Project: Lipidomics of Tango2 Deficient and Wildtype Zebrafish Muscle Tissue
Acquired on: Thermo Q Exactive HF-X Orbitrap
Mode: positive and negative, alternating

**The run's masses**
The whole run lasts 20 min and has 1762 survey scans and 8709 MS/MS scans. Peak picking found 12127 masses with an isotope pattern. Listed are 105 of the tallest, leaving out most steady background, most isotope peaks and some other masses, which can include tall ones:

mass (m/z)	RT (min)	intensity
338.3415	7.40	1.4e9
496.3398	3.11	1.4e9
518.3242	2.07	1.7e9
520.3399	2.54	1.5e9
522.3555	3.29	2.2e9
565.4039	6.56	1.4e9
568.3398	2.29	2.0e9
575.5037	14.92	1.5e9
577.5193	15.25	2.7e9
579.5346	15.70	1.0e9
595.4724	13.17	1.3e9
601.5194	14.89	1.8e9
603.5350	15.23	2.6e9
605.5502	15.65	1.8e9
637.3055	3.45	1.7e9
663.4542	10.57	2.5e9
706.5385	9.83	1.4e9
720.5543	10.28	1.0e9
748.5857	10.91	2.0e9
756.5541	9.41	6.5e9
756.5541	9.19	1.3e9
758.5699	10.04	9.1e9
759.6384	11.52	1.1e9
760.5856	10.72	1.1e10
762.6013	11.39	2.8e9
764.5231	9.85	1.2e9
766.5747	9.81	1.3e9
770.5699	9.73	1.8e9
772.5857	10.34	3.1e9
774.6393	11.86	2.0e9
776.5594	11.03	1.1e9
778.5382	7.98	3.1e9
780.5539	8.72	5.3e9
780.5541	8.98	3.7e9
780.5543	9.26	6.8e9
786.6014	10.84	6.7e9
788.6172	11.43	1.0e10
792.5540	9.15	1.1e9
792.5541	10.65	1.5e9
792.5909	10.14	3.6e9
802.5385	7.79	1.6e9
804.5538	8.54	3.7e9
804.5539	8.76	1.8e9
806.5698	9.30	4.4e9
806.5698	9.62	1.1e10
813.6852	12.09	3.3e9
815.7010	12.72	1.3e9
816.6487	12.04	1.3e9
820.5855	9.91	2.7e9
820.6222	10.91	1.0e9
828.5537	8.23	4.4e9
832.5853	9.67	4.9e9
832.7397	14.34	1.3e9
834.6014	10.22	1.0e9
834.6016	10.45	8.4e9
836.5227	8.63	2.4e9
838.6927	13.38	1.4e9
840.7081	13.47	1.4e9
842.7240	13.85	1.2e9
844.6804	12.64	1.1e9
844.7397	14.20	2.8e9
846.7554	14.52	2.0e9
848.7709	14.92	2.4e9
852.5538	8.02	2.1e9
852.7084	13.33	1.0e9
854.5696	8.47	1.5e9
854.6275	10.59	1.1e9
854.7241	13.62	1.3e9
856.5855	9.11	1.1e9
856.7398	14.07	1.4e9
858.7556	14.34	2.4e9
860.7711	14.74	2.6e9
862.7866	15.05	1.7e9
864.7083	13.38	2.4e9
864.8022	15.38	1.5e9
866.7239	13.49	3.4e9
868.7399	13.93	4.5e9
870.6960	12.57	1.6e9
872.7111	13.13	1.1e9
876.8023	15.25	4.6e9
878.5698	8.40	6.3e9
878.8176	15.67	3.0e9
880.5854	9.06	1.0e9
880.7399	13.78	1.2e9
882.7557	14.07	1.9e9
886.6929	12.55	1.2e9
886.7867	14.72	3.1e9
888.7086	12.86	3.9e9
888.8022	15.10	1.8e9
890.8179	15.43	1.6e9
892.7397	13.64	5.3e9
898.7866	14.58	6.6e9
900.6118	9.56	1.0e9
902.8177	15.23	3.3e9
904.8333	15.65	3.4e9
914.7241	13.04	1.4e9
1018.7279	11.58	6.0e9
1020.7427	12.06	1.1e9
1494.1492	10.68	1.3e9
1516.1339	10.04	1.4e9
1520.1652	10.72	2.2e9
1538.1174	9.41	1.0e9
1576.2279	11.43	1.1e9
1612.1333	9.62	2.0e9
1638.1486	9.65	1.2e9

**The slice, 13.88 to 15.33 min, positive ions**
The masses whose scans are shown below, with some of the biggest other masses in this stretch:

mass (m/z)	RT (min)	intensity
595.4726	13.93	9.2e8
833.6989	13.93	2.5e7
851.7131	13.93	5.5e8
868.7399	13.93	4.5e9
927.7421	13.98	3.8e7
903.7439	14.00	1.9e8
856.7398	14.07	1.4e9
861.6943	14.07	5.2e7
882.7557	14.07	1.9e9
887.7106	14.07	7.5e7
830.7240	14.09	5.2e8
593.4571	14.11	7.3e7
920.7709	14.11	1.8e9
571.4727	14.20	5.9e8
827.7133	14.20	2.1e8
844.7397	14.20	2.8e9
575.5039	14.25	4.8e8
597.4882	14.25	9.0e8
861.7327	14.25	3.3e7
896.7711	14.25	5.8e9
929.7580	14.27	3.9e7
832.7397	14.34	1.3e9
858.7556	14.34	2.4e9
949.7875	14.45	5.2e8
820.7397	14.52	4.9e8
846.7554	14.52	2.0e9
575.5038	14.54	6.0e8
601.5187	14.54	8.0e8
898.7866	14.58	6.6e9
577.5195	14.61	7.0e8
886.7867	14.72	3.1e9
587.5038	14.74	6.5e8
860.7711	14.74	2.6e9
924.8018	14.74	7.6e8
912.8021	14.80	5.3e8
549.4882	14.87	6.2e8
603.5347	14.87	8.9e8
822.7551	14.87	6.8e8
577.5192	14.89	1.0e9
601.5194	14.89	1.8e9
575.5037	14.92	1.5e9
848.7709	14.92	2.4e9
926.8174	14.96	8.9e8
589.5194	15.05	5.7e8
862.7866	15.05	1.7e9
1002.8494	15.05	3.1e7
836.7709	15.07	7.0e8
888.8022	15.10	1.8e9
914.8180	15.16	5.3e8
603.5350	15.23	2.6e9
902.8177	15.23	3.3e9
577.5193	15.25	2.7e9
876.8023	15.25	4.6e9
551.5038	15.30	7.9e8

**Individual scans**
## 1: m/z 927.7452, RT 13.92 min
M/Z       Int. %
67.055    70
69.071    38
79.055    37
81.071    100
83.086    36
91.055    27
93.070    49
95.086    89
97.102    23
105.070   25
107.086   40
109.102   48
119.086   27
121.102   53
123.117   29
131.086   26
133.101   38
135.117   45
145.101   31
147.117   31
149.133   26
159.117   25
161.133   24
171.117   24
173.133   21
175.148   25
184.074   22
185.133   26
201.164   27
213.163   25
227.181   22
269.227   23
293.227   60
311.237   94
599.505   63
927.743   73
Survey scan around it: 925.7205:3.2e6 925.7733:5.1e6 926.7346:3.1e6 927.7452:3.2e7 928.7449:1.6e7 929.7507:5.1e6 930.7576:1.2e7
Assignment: Tentative composition C61H99O6+.
Peaks:
  m/z 67.055 C5H7+
  m/z 69.071 C5H9+
  m/z 79.055 C6H7+
  m/z 81.071 C6H9+
  m/z 83.086 C6H11+
  m/z 91.055 C7H7+
  m/z 93.070 C7H9+
  m/z 95.086 C7H11+
  m/z 97.102 C7H13+
  m/z 105.070 C8H9+
  m/z 107.086 C8H11+
  m/z 109.102 C8H13+
  m/z 119.086 C9H11+
  m/z 121.102 C9H13+
  m/z 123.117 C9H15+
  m/z 131.086 C10H11+
  m/z 133.101 C10H13+
  m/z 135.117 C10H15+
  m/z 145.101 C11H13+
  m/z 147.117 C11H15+
  m/z 149.133 C11H17+
  m/z 159.117 C12H15+
  m/z 161.133 C12H17+
  m/z 171.117 C13H15+
  m/z 173.133 C13H17+
  m/z 175.148 C13H19+
  m/z 185.133 C14H17+
  m/z 201.164 C15H21+
  m/z 227.181 C17H23+
  m/z 269.227 C20H29+
  m/z 293.227 C22H29+
  m/z 311.237 C22H31O+
  m/z 599.505 C39H67O4+
  m/z 927.743 C61H99O6+ precursor

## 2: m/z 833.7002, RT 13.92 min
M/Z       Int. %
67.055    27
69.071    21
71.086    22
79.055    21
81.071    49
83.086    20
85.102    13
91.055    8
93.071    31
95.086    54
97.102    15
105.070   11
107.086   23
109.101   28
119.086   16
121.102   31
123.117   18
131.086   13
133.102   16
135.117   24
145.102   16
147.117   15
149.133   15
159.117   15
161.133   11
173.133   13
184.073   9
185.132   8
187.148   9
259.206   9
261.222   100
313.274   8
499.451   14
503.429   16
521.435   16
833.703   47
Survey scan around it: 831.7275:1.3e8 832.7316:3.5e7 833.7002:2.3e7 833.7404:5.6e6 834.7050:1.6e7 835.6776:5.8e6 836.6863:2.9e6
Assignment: Tentative composition C55H93O5+. Another ion of the same compound would help confirm this. (p = 0.63).
Peaks:
  m/z 67.055 C5H7+
  m/z 69.071 C5H9+
  m/z 71.086 C5H11+
  m/z 79.055 C6H7+
  m/z 81.071 C6H9+
  m/z 83.086 C6H11+
  m/z 85.102 C6H13+
  m/z 91.055 C7H7+
  m/z 93.071 C7H9+
  m/z 95.086 C7H11+
  m/z 97.102 C7H13+
  m/z 105.070 C8H9+
  m/z 107.086 C8H11+
  m/z 109.101 C8H13+
  m/z 119.086 C9H11+
  m/z 121.102 C9H13+
  m/z 123.117 C9H15+
  m/z 131.086 C10H11+
  m/z 133.102 C10H13+
  m/z 135.117 C10H15+
  m/z 145.102 C11H13+
  m/z 147.117 C11H15+
  m/z 149.133 C11H17+
  m/z 159.117 C12H15+
  m/z 161.133 C12H17+
  m/z 173.133 C13H17+
  m/z 185.132 C14H17+
  m/z 187.148 C14H19+
  m/z 259.206 C18H27O+
  m/z 261.222 C18H29O+
  m/z 313.274 C19H37O3+
  m/z 499.451 C34H59O2+
  m/z 503.429 C36H55O+
  m/z 833.703 C55H93O5+ precursor

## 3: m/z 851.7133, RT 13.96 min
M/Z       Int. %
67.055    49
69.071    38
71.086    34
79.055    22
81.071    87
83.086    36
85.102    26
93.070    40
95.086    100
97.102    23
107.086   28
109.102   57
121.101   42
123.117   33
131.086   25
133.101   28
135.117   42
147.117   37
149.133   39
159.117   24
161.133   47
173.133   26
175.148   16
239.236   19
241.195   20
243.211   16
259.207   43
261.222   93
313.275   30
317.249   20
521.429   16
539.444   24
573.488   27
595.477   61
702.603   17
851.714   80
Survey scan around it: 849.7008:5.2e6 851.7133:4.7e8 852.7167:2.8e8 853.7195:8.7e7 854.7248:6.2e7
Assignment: Tentative composition C55H95O6+.
Peaks:
  m/z 67.055 C5H7+
  m/z 69.071 C5H9+
  m/z 71.086 C5H11+
  m/z 79.055 C6H7+
  m/z 81.071 C6H9+
  m/z 83.086 C6H11+
  m/z 85.102 C6H13+
  m/z 93.070 C7H9+
  m/z 95.086 C7H11+
  m/z 97.102 C7H13+
  m/z 107.086 C8H11+
  m/z 109.102 C8H13+
  m/z 121.101 C9H13+
  m/z 123.117 C9H15+
  m/z 131.086 C10H11+
  m/z 133.101 C10H13+
  m/z 135.117 C10H15+
  m/z 147.117 C11H15+
  m/z 149.133 C11H17+
  m/z 159.117 C12H15+
  m/z 161.133 C12H17+
  m/z 173.133 C13H17+
  m/z 175.148 C13H19+
  m/z 243.211 C18H27+
  m/z 259.207 C18H27O+
  m/z 261.222 C18H29O+
  m/z 313.275 C19H37O3+
  m/z 317.249 C21H33O2+
  m/z 595.477 C39H63O4+
  m/z 851.714 C55H95O6+ precursor

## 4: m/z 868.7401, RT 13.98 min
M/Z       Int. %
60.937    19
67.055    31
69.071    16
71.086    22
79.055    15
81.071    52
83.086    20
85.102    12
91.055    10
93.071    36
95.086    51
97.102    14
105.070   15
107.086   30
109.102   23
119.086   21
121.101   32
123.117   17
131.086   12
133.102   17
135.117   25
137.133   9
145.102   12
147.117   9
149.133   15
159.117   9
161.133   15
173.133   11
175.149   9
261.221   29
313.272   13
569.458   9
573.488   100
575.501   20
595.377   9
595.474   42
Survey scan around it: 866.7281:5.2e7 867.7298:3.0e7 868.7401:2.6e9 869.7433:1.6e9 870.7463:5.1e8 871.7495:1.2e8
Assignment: Level 3: TG 52:6 | C55H94O6 | [M+NH4]+. Sum composition; the individual chains are not resolved.
Peaks:
  m/z 67.055 C5H7+
  m/z 69.071 C5H9+
  m/z 71.086 C5H11+
  m/z 79.055 C6H7+
  m/z 81.071 C6H9+
  m/z 83.086 C6H11+
  m/z 85.102 C6H13+
  m/z 91.055 C7H7+
  m/z 93.071 C7H9+
  m/z 95.086 C7H11+
  m/z 97.102 C7H13+
  m/z 105.070 C8H9+
  m/z 107.086 C8H11+
  m/z 109.102 C8H13+
  m/z 119.086 C9H11+
  m/z 121.101 C9H13+
  m/z 123.117 C9H15+
  m/z 131.086 C10H11+
  m/z 133.102 C10H13+
  m/z 135.117 C10H15+
  m/z 137.133 C10H17+
  m/z 145.102 C11H13+
  m/z 147.117 C11H15+
  m/z 149.133 C11H17+
  m/z 159.117 C12H15+
  m/z 161.133 C12H17+
  m/z 173.133 C13H17+
  m/z 175.149 C13H19+
  m/z 569.458 C37H61O4+
  m/z 595.474 C39H63O4+

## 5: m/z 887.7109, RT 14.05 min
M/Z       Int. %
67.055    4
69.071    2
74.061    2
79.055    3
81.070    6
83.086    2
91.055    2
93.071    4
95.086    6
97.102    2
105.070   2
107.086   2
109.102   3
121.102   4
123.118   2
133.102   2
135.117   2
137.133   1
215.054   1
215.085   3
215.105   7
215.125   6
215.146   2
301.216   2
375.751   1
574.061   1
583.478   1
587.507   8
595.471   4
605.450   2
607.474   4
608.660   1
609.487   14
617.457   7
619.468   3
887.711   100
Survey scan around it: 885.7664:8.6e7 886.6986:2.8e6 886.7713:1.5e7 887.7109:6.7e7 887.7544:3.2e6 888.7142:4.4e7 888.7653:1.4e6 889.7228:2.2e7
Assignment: Tentative composition C56H96NaO6+.
Peaks:
  m/z 67.055 C5H7+
  m/z 69.071 C5H9+
  m/z 79.055 C6H7+
  m/z 81.070 C6H9+
  m/z 83.086 C6H11+
  m/z 91.055 C7H7+
  m/z 93.071 C7H9+
  m/z 95.086 C7H11+
  m/z 97.102 C7H13+
  m/z 105.070 C8H9+
  m/z 107.086 C8H11+
  m/z 109.102 C8H13+
  m/z 121.102 C9H13+
  m/z 123.118 C9H15+
  m/z 133.102 C10H13+
  m/z 135.117 C10H15+
  m/z 137.133 C10H17+
  m/z 215.054 C7H12NaO6+
  m/z 215.105 C12H16NaO2+
  m/z 301.216 C18H30NaO2+
  m/z 587.507 C38H67O4+
  m/z 595.471 C37H64NaO4+
  m/z 609.487 C38H66NaO4+
  m/z 617.457 C39H62NaO4+
  m/z 887.711 C56H96NaO6+ precursor

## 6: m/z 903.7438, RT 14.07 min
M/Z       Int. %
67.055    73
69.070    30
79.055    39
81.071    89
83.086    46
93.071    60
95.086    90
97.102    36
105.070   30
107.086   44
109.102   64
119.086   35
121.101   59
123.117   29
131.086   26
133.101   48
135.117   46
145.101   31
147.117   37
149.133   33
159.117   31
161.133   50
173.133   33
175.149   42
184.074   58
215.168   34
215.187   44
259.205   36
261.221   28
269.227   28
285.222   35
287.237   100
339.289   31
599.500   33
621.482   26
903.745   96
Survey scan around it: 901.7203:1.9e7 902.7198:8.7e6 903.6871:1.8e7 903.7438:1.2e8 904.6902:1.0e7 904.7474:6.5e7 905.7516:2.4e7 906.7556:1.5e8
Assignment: Low-mass fragments fit 173.133 C13H17+, 161.133 C12H17+, 159.117 C12H15+, 149.133 C11H17+, 147.117 C11H15+, 145.101 C11H13+, 135.117 C10H15+, 133.101 C10H13+, 131.086 C10H11+, 123.117 C9H15+, 121.101 C9H13+, 119.086 C9H11+, 109.102 C8H13+, 107.086 C8H11+, 105.070 C8H9+, 97.102 C7H13+, 95.086 C7H11+, 93.071 C7H9+, 83.086 C6H11+, 81.071 C6H9+, 79.055 C6H7+, 69.070 C5H9+, 67.055 C5H7+. Formula: undetermined. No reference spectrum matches.

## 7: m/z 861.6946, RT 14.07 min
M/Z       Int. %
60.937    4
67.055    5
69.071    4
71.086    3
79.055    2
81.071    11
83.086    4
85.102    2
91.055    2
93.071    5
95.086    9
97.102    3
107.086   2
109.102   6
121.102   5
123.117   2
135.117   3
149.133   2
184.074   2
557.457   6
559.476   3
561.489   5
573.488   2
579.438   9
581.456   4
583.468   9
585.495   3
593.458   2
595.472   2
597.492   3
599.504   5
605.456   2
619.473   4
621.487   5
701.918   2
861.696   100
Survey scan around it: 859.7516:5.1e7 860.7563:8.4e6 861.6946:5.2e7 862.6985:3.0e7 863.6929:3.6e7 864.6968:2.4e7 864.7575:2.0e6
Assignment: Likely formula C54H94O6 ([M+Na]+, ion C54H94NaO6+). (p = 0.77). Class: Glycerolipids.
Peaks:
  m/z 67.055 C5H7+
  m/z 69.071 C5H9+
  m/z 71.086 C5H11+
  m/z 79.055 C6H7+
  m/z 81.071 C6H9+
  m/z 83.086 C6H11+
  m/z 85.102 C6H13+
  m/z 91.055 C7H7+
  m/z 93.071 C7H9+
  m/z 95.086 C7H11+
  m/z 97.102 C7H13+
  m/z 107.086 C8H11+
  m/z 109.102 C8H13+
  m/z 121.102 C9H13+
  m/z 123.117 C9H15+
  m/z 135.117 C10H15+
  m/z 149.133 C11H17+
  m/z 559.476 C36H63O4+
  m/z 595.472 C37H64NaO4+
  m/z 597.492 C39H65O4+
  m/z 605.456 C38H62NaO4+
  m/z 619.473 C39H64NaO4+
  m/z 621.487 C39H66NaO4+
  m/z 861.696 C54H94NaO6+ precursor

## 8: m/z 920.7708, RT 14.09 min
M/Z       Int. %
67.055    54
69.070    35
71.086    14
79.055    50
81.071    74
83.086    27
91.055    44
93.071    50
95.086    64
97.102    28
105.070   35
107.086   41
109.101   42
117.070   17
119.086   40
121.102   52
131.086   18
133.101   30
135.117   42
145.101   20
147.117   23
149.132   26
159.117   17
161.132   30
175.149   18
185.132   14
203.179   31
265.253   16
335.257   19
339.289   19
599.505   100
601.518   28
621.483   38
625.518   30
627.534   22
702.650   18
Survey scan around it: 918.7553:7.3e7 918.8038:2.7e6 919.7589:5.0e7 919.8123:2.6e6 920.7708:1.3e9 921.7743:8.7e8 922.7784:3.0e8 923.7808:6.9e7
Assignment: Tentative composition C59H102NO6+.
Peaks:
  m/z 67.055 C5H7+
  m/z 69.070 C5H9+
  m/z 71.086 C5H11+
  m/z 79.055 C6H7+
  m/z 81.071 C6H9+
  m/z 83.086 C6H11+
  m/z 91.055 C7H7+
  m/z 93.071 C7H9+
  m/z 95.086 C7H11+
  m/z 97.102 C7H13+
  m/z 105.070 C8H9+
  m/z 107.086 C8H11+
  m/z 109.101 C8H13+
  m/z 117.070 C9H9+
  m/z 119.086 C9H11+
  m/z 121.102 C9H13+
  m/z 131.086 C10H11+
  m/z 133.101 C10H13+
  m/z 135.117 C10H15+
  m/z 145.101 C11H13+
  m/z 147.117 C11H15+
  m/z 149.132 C11H17+
  m/z 159.117 C12H15+
  m/z 161.132 C12H17+
  m/z 175.149 C13H19+
  m/z 203.179 C15H23+
  m/z 599.505 C39H67O4+

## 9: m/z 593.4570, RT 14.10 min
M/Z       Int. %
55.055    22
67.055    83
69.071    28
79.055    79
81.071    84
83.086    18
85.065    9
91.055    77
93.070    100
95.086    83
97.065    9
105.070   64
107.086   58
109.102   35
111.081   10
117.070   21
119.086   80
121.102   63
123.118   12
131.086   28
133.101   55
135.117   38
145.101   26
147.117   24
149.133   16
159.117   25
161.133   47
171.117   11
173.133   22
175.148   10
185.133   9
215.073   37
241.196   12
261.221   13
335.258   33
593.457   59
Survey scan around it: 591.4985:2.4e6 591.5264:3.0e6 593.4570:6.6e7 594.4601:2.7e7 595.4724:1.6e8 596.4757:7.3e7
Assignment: Likely formula C39H62O5 ([M+H-H2O]+, ion C39H61O4+). (p = 0.80).
Peaks:
  m/z 55.055 C4H7+
  m/z 67.055 C5H7+
  m/z 69.071 C5H9+
  m/z 79.055 C6H7+
  m/z 81.071 C6H9+
  m/z 83.086 C6H11+
  m/z 85.065 C5H9O+
  m/z 91.055 C7H7+
  m/z 93.070 C7H9+
  m/z 95.086 C7H11+
  m/z 97.065 C6H9O+
  m/z 105.070 C8H9+
  m/z 107.086 C8H11+
  m/z 109.102 C8H13+
  m/z 111.081 C7H11O+
  m/z 117.070 C9H9+
  m/z 119.086 C9H11+
  m/z 121.102 C9H13+
  m/z 123.118 C9H15+
  m/z 131.086 C10H11+
  m/z 133.101 C10H13+
  m/z 135.117 C10H15+
  m/z 145.101 C11H13+
  m/z 147.117 C11H15+
  m/z 149.133 C11H17+
  m/z 159.117 C12H15+
  m/z 161.133 C12H17+
  m/z 171.117 C13H15+
  m/z 173.133 C13H17+
  m/z 175.148 C13H19+
  m/z 185.133 C14H17+
  m/z 241.196 C18H25+
  m/z 593.457 C39H61O4+ precursor

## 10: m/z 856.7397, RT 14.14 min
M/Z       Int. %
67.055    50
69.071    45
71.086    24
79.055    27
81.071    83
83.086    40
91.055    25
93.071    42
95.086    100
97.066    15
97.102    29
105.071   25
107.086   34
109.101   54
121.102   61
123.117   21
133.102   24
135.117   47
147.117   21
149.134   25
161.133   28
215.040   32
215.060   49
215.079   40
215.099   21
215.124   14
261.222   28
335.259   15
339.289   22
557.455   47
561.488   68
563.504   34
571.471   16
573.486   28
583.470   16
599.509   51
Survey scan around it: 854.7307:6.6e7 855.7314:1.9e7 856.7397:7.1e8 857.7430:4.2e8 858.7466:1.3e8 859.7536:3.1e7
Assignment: Elutes with scan 7, and the two masses fit one molecule, C54H94O6, as [M+Na]+ there and [M+NH4]+ here. [M+NH4]+ of TG 51:5, C54H94O6 (rule-based lipid annotation).
Peaks:
  m/z 67.055 C5H7+
  m/z 69.071 C5H9+
  m/z 71.086 C5H11+
  m/z 79.055 C6H7+
  m/z 81.071 C6H9+
  m/z 83.086 C6H11+
  m/z 91.055 C7H7+
  m/z 93.071 C7H9+
  m/z 95.086 C7H11+
  m/z 97.066 C6H9O+
  m/z 97.102 C7H13+
  m/z 105.071 C8H9+
  m/z 107.086 C8H11+
  m/z 109.101 C8H13+
  m/z 121.102 C9H13+
  m/z 123.117 C9H15+
  m/z 133.102 C10H13+
  m/z 135.117 C10H15+
  m/z 147.117 C11H15+
  m/z 149.134 C11H17+
  m/z 161.133 C12H17+
  m/z 261.222 C18H29O+
  m/z 335.259 C21H35O3+
  m/z 561.488 C36H65O4+
  m/z 563.504 C36H67O4+

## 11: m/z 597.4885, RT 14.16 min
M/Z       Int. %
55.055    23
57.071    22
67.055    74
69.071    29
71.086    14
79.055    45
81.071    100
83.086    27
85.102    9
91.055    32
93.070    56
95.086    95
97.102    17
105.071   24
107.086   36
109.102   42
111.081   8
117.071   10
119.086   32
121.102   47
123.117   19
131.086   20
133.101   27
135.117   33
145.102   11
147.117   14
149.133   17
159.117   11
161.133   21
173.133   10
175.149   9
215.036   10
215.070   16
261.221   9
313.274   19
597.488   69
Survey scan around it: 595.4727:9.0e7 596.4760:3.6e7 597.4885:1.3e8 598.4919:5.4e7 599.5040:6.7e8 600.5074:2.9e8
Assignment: Tentative composition C39H65O4+.
Peaks:
  m/z 55.055 C4H7+
  m/z 57.071 C4H9+
  m/z 67.055 C5H7+
  m/z 69.071 C5H9+
  m/z 71.086 C5H11+
  m/z 79.055 C6H7+
  m/z 81.071 C6H9+
  m/z 83.086 C6H11+
  m/z 85.102 C6H13+
  m/z 91.055 C7H7+
  m/z 93.070 C7H9+
  m/z 95.086 C7H11+
  m/z 97.102 C7H13+
  m/z 105.071 C8H9+
  m/z 107.086 C8H11+
  m/z 109.102 C8H13+
  m/z 111.081 C7H11O+
  m/z 117.071 C9H9+
  m/z 119.086 C9H11+
  m/z 121.102 C9H13+
  m/z 123.117 C9H15+
  m/z 131.086 C10H11+
  m/z 133.101 C10H13+
  m/z 135.117 C10H15+
  m/z 145.102 C11H13+
  m/z 147.117 C11H15+
  m/z 149.133 C11H17+
  m/z 159.117 C12H15+
  m/z 161.133 C12H17+
  m/z 173.133 C13H17+
  m/z 175.149 C13H19+
  m/z 215.070 C13H11O3+
  m/z 261.221 C18H29O+
  m/z 313.274 C19H37O3+
  m/z 597.488 C39H65O4+ precursor

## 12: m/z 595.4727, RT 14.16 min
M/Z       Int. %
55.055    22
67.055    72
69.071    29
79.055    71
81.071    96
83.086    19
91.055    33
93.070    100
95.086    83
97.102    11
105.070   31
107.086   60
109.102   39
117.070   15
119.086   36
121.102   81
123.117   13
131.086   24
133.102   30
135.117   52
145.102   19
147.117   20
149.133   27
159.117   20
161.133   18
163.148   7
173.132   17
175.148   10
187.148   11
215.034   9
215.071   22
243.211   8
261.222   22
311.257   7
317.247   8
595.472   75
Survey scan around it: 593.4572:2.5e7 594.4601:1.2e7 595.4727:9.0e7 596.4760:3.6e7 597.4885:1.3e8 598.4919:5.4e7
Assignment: Elutes with scan 4, whose fragments include this mass, so it may be a piece broken off in the ion source. Without that clue: Tentative composition C39H63O4+.
Peaks:
  m/z 55.055 C4H7+
  m/z 67.055 C5H7+
  m/z 69.071 C5H9+
  m/z 79.055 C6H7+
  m/z 81.071 C6H9+
  m/z 83.086 C6H11+
  m/z 91.055 C7H7+
  m/z 93.070 C7H9+
  m/z 95.086 C7H11+
  m/z 97.102 C7H13+
  m/z 105.070 C8H9+
  m/z 107.086 C8H11+
  m/z 109.102 C8H13+
  m/z 117.070 C9H9+
  m/z 119.086 C9H11+
  m/z 121.102 C9H13+
  m/z 123.117 C9H15+
  m/z 131.086 C10H11+
  m/z 133.102 C10H13+
  m/z 135.117 C10H15+
  m/z 145.102 C11H13+
  m/z 147.117 C11H15+
  m/z 149.133 C11H17+
  m/z 159.117 C12H15+
  m/z 161.133 C12H17+
  m/z 163.148 C12H19+
  m/z 173.132 C13H17+
  m/z 175.148 C13H19+
  m/z 187.148 C14H19+
  m/z 215.034 C12H7O4+
  m/z 215.071 C13H11O3+
  m/z 243.211 C18H27+
  m/z 261.222 C18H29O+
  m/z 595.472 C39H63O4+ precursor

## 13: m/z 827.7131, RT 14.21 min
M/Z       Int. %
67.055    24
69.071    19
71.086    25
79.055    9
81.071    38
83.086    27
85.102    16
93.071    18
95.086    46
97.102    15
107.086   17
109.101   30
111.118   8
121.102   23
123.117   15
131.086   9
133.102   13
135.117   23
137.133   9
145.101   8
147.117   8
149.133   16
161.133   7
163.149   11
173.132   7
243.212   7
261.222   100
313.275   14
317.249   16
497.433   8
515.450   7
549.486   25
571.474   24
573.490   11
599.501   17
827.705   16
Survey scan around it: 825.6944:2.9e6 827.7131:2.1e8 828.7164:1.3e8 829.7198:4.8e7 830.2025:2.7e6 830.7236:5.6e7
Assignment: Tentative composition C53H95O6+.
Peaks:
  m/z 67.055 C5H7+
  m/z 69.071 C5H9+
  m/z 71.086 C5H11+
  m/z 79.055 C6H7+
  m/z 81.071 C6H9+
  m/z 83.086 C6H11+
  m/z 85.102 C6H13+
  m/z 93.071 C7H9+
  m/z 95.086 C7H11+
  m/z 97.102 C7H13+
  m/z 107.086 C8H11+
  m/z 109.101 C8H13+
  m/z 111.118 C8H15+
  m/z 121.102 C9H13+
  m/z 123.117 C9H15+
  m/z 131.086 C10H11+
  m/z 133.102 C10H13+
  m/z 135.117 C10H15+
  m/z 137.133 C10H17+
  m/z 145.101 C11H13+
  m/z 147.117 C11H15+
  m/z 149.133 C11H17+
  m/z 161.133 C12H17+
  m/z 163.149 C12H19+
  m/z 173.132 C13H17+
  m/z 243.212 C18H27+
  m/z 261.222 C18H29O+
  m/z 313.275 C19H37O3+
  m/z 317.249 C21H33O2+
  m/z 515.450 C34H59O3+
  m/z 571.474 C37H63O4+
  m/z 573.490 C37H65O4+

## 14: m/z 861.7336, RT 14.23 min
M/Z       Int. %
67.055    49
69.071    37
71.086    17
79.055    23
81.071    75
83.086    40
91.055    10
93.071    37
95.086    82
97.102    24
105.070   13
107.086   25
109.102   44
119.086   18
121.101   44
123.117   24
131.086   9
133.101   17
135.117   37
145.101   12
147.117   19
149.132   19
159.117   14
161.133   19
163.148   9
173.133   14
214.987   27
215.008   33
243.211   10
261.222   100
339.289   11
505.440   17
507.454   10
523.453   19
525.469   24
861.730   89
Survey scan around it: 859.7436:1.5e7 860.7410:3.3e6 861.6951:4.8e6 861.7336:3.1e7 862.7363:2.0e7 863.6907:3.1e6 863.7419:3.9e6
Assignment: Low-mass fragments fit 173.133 C13H17+, 161.133 C12H17+, 159.117 C12H15+, 147.117 C11H15+, 145.101 C11H13+, 135.117 C10H15+, 133.101 C10H13+, 131.086 C10H11+, 123.117 C9H15+, 121.101 C9H13+, 119.086 C9H11+, 109.102 C8H13+, 107.086 C8H11+, 105.070 C8H9+, 97.102 C7H13+, 95.086 C7H11+, 93.071 C7H9+, 91.055 C7H7+, 83.086 C6H11+, 81.071 C6H9+, 79.055 C6H7+, 71.086 C5H11+, 69.071 C5H9+, 67.055 C5H7+. Formula: undetermined. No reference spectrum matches.

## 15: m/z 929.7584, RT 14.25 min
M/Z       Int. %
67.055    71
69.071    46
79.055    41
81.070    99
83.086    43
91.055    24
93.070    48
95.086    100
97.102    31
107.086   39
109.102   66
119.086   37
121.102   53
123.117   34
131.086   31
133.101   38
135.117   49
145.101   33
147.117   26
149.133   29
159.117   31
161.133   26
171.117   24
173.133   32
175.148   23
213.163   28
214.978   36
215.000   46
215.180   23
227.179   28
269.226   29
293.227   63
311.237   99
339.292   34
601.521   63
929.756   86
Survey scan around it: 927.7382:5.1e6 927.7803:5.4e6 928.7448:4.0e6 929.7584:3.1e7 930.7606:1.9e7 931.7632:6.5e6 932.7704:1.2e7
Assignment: Low-mass fragments fit 173.133 C13H17+, 171.117 C13H15+, 161.133 C12H17+, 159.117 C12H15+, 149.133 C11H17+, 147.117 C11H15+, 145.101 C11H13+, 135.117 C10H15+, 133.101 C10H13+, 131.086 C10H11+, 123.117 C9H15+, 121.102 C9H13+, 119.086 C9H11+, 109.102 C8H13+, 107.086 C8H11+, 97.102 C7H13+, 95.086 C7H11+, 93.070 C7H9+, 91.055 C7H7+, 83.086 C6H11+, 81.070 C6H9+, 79.055 C6H7+, 69.071 C5H9+, 67.055 C5H7+. Formula: undetermined. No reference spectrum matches.

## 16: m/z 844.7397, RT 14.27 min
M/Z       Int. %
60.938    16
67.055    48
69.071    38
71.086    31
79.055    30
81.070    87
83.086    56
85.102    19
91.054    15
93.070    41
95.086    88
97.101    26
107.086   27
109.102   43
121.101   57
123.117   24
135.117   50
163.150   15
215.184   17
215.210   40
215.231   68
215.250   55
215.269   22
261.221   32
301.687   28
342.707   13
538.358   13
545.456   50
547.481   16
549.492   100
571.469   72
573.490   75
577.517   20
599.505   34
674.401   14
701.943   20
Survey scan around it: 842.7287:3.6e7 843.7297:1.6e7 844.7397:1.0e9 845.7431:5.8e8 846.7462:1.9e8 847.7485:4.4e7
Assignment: Lipid: TG 50:4 (C53H94O6, [M+NH4]+).
Peaks:
  m/z 67.055 C5H7+
  m/z 69.071 C5H9+
  m/z 71.086 C5H11+
  m/z 79.055 C6H7+
  m/z 81.070 C6H9+
  m/z 83.086 C6H11+
  m/z 85.102 C6H13+
  m/z 91.054 C7H7+
  m/z 93.070 C7H9+
  m/z 95.086 C7H11+
  m/z 97.101 C7H13+
  m/z 107.086 C8H11+
  m/z 109.102 C8H13+
  m/z 121.101 C9H13+
  m/z 123.117 C9H15+
  m/z 135.117 C10H15+
  m/z 163.150 C12H19+
  m/z 261.221 C18H29O+
  m/z 549.492 C35H65O4+
  m/z 573.490 C37H65O4+
  m/z 599.505 C39H67O4+

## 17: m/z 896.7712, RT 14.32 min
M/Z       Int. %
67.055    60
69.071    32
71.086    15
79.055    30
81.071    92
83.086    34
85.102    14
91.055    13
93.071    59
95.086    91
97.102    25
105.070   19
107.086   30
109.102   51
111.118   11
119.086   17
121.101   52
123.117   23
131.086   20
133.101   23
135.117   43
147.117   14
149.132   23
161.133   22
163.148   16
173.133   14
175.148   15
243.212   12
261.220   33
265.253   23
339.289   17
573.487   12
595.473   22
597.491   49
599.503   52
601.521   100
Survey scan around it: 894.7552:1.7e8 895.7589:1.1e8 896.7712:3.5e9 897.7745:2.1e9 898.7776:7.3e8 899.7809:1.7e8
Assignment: [M+NH4]+ of TG 54:6, C57H98O6 (rule-based lipid annotation). Sum composition; the individual chains are not resolved.
Peaks:
  m/z 67.055 C5H7+
  m/z 69.071 C5H9+
  m/z 71.086 C5H11+
  m/z 79.055 C6H7+
  m/z 81.071 C6H9+
  m/z 83.086 C6H11+
  m/z 85.102 C6H13+
  m/z 91.055 C7H7+
  m/z 93.071 C7H9+
  m/z 95.086 C7H11+
  m/z 97.102 C7H13+
  m/z 105.070 C8H9+
  m/z 107.086 C8H11+
  m/z 109.102 C8H13+
  m/z 111.118 C8H15+
  m/z 119.086 C9H11+
  m/z 121.101 C9H13+
  m/z 123.117 C9H15+
  m/z 131.086 C10H11+
  m/z 133.101 C10H13+
  m/z 135.117 C10H15+
  m/z 147.117 C11H15+
  m/z 149.132 C11H17+
  m/z 161.133 C12H17+
  m/z 163.148 C12H19+
  m/z 173.133 C13H17+
  m/z 175.148 C13H19+
  m/z 243.212 C18H27+
  m/z 265.253 C18H33O+
  m/z 595.473 C39H63O4+
  m/z 597.491 C39H65O4+
  m/z 601.521 C39H69O4+

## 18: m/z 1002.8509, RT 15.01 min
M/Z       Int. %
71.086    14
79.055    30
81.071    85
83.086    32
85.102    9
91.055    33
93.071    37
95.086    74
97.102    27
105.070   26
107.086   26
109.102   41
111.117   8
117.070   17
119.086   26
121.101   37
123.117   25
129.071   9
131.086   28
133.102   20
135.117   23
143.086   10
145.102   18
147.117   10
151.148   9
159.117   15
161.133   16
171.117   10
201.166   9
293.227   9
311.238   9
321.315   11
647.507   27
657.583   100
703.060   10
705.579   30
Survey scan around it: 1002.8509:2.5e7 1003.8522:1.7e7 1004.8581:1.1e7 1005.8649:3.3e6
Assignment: Level 3: TG 62:9 | C65H108O6 | [M+NH4]+.
Peaks:
  m/z 71.086 C5H11+
  m/z 79.055 C6H7+
  m/z 81.071 C6H9+
  m/z 83.086 C6H11+
  m/z 85.102 C6H13+
  m/z 91.055 C7H7+
  m/z 93.071 C7H9+
  m/z 95.086 C7H11+
  m/z 97.102 C7H13+
  m/z 105.070 C8H9+
  m/z 107.086 C8H11+
  m/z 109.102 C8H13+
  m/z 111.117 C8H15+
  m/z 117.070 C9H9+
  m/z 119.086 C9H11+
  m/z 121.101 C9H13+
  m/z 123.117 C9H15+
  m/z 129.071 C10H9+
  m/z 131.086 C10H11+
  m/z 133.102 C10H13+
  m/z 135.117 C10H15+
  m/z 143.086 C11H11+
  m/z 145.102 C11H13+
  m/z 147.117 C11H15+
  m/z 151.148 C11H19+
  m/z 159.117 C12H15+
  m/z 161.133 C12H17+
  m/z 171.117 C13H15+
  m/z 293.227 C22H29+
  m/z 311.238 C22H31O+
  m/z 321.315 C22H41O+
  m/z 647.507 C43H67O4+
  m/z 657.583 C43H77O4+

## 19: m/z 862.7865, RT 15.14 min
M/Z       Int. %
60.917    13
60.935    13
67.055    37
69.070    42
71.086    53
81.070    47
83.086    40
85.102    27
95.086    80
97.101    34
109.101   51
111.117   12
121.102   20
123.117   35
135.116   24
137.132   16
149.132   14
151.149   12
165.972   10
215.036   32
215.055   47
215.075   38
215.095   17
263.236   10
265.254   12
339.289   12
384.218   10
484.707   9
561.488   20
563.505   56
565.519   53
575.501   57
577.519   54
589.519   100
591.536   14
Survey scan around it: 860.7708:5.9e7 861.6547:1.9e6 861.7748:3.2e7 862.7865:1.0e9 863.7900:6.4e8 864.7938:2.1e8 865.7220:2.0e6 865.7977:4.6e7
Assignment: Ion formula C54H104NO6+; adduct and structure open. (p = 1.00). Class: Glycerolipids.
Peaks:
  m/z 67.055 C5H7+
  m/z 69.070 C5H9+
  m/z 71.086 C5H11+
  m/z 81.070 C6H9+
  m/z 83.086 C6H11+
  m/z 85.102 C6H13+
  m/z 95.086 C7H11+
  m/z 97.101 C7H13+
  m/z 109.101 C8H13+
  m/z 111.117 C8H15+
  m/z 121.102 C9H13+
  m/z 123.117 C9H15+
  m/z 135.116 C10H15+
  m/z 137.132 C10H17+
  m/z 149.132 C11H17+
  m/z 151.149 C11H19+
  m/z 215.055 C9H11O6+
  m/z 215.095 C13H13NO2+•
  m/z 265.254 C18H33O+
  m/z 339.289 C21H39O3+
  m/z 561.488 C36H65O4+
  m/z 563.505 C36H67O4+
  m/z 577.519 C37H69O4+
  m/z 591.536 C38H71O4+

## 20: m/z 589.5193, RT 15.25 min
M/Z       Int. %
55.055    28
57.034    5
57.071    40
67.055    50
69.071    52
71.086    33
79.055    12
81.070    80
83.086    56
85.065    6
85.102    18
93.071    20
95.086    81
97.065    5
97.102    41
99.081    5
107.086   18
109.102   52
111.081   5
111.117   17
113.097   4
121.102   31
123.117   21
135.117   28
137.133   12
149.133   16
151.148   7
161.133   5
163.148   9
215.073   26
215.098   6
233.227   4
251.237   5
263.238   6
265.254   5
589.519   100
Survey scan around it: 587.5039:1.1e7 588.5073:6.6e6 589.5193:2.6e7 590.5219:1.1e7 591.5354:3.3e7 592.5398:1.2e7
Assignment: Ion formula C38H69O4+; adduct and structure open. (p = 0.99). Class: Glycerolipids.
Peaks:
  m/z 55.055 C4H7+
  m/z 57.034 C3H5O+
  m/z 57.071 C4H9+
  m/z 67.055 C5H7+
  m/z 69.071 C5H9+
  m/z 71.086 C5H11+
  m/z 79.055 C6H7+
  m/z 81.070 C6H9+
  m/z 83.086 C6H11+
  m/z 85.065 C5H9O+
  m/z 85.102 C6H13+
  m/z 93.071 C7H9+
  m/z 95.086 C7H11+
  m/z 97.065 C6H9O+
  m/z 97.102 C7H13+
  m/z 99.081 C6H11O+
  m/z 107.086 C8H11+
  m/z 109.102 C8H13+
  m/z 111.081 C7H11O+
  m/z 111.117 C8H15+
  m/z 113.097 C7H13O+
  m/z 121.102 C9H13+
  m/z 123.117 C9H15+
  m/z 135.117 C10H15+
  m/z 137.133 C10H17+
  m/z 149.133 C11H17+
  m/z 151.148 C11H19+
  m/z 161.133 C12H17+
  m/z 163.148 C12H19+
  m/z 233.227 C17H29+
  m/z 263.238 C18H31O+
  m/z 265.254 C18H33O+
  m/z 589.519 C38H69O4+ precursor

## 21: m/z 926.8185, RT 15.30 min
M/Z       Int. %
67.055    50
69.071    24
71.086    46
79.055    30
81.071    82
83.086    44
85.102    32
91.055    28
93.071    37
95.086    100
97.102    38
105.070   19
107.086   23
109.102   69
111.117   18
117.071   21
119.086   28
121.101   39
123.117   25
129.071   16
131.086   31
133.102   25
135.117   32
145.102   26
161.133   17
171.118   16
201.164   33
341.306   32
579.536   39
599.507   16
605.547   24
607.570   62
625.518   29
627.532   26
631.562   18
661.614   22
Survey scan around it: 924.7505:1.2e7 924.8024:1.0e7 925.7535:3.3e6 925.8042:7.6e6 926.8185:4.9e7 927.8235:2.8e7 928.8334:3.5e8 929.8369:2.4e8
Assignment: Lipid: TG 56:5 (C59H104O6, [M+NH4]+).
Peaks:
  m/z 67.055 C5H7+
  m/z 69.071 C5H9+
  m/z 71.086 C5H11+
  m/z 79.055 C6H7+
  m/z 81.071 C6H9+
  m/z 83.086 C6H11+
  m/z 85.102 C6H13+
  m/z 91.055 C7H7+
  m/z 93.071 C7H9+
  m/z 95.086 C7H11+
  m/z 97.102 C7H13+
  m/z 105.070 C8H9+
  m/z 107.086 C8H11+
  m/z 109.102 C8H13+
  m/z 111.117 C8H15+
  m/z 117.071 C9H9+
  m/z 119.086 C9H11+
  m/z 121.101 C9H13+
  m/z 123.117 C9H15+
  m/z 129.071 C10H9+
  m/z 131.086 C10H11+
  m/z 133.102 C10H13+
  m/z 135.117 C10H15+
  m/z 145.102 C11H13+
  m/z 161.133 C12H17+
  m/z 171.118 C13H15+
  m/z 201.164 C15H21+
  m/z 341.306 C21H41O3+
  m/z 579.536 C37H71O4+
  m/z 599.507 C39H67O4+
  m/z 607.570 C39H75O4+
  m/z 661.614 C43H81O4+

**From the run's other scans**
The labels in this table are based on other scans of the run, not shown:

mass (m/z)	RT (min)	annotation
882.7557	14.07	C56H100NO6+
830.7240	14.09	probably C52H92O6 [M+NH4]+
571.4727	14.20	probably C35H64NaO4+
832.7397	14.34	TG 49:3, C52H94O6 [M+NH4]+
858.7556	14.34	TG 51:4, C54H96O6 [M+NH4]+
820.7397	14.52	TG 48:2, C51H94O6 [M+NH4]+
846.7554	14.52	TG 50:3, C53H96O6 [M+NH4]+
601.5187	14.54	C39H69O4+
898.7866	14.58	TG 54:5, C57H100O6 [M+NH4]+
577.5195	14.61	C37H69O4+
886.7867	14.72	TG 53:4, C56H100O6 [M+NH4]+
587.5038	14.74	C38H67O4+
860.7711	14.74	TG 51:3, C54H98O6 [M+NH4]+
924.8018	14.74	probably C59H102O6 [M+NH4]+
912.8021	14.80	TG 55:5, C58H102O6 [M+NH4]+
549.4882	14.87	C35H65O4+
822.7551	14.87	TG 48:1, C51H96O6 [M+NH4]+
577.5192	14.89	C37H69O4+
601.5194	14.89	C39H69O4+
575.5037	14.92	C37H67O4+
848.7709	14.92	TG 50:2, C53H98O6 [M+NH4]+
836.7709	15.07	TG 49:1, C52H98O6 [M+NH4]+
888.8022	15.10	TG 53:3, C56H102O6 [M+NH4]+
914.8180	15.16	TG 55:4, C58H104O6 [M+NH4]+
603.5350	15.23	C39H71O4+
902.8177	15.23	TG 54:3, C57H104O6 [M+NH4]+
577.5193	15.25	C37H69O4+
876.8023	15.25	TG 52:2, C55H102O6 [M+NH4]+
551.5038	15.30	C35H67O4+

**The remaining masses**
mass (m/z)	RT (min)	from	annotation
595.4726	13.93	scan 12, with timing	C39H63O4+, probably an in-source fragment of the molecule that gives 868.7399 (TG 52:6)
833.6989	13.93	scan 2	tentatively C55H93O5+
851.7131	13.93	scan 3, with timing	probably [M+H]+ of the molecule that gives 868.7399 (TG 52:6)
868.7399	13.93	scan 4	TG 52:6, C55H94O6 [M+NH4]+
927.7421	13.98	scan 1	tentatively C61H99O6+
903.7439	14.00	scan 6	unknown
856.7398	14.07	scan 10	TG 51:5, C54H94O6 [M+NH4]+
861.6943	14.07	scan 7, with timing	probably [M+Na]+ of the molecule that gives 856.7398 (TG 51:5)
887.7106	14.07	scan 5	tentatively C56H96NaO6+
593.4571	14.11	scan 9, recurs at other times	probably C39H62O5 [M+H-H2O]+ (perhaps background, or a peak's tail)
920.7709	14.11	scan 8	tentatively C59H102NO6+
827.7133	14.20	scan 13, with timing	probably [M+H]+ of the molecule that gives 844.7397 (TG 50:4)
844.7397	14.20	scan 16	TG 50:4, C53H94O6 [M+NH4]+
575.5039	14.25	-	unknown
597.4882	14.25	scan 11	tentatively C39H65O4+
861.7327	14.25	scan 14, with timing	probably [M+H-H2O]+ of the molecule that gives 896.7711 (TG 54:6)
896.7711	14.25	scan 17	TG 54:6, C57H98O6 [M+NH4]+
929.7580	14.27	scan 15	unknown
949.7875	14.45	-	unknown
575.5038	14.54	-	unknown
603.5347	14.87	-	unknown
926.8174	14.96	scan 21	TG 56:5, C59H104O6 [M+NH4]+
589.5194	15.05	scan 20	C38H69O4+
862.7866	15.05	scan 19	C54H104NO6+
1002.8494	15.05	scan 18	TG 62:9, C65H108O6 [M+NH4]+

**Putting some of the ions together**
- At 13.93 min, 3 masses probably come from one molecule, TG 52:6 (C55H94O6): 868.7399 [M+NH4]+, 851.7131 [M+H]+ and 595.4726 fragment.
- At 14.07 min, 2 masses probably come from one molecule, TG 51:5 (C54H94O6): 856.7398 [M+NH4]+ and 861.6943 [M+Na]+.
- At 14.20 min, 2 masses probably come from one molecule, TG 50:4 (C53H94O6): 844.7397 [M+NH4]+ and 827.7133 [M+H]+.
- At 14.25 min, 2 masses probably come from one molecule, TG 54:6 (C57H98O6): 896.7711 [M+NH4]+ and 861.7327 [M+H-H2O]+.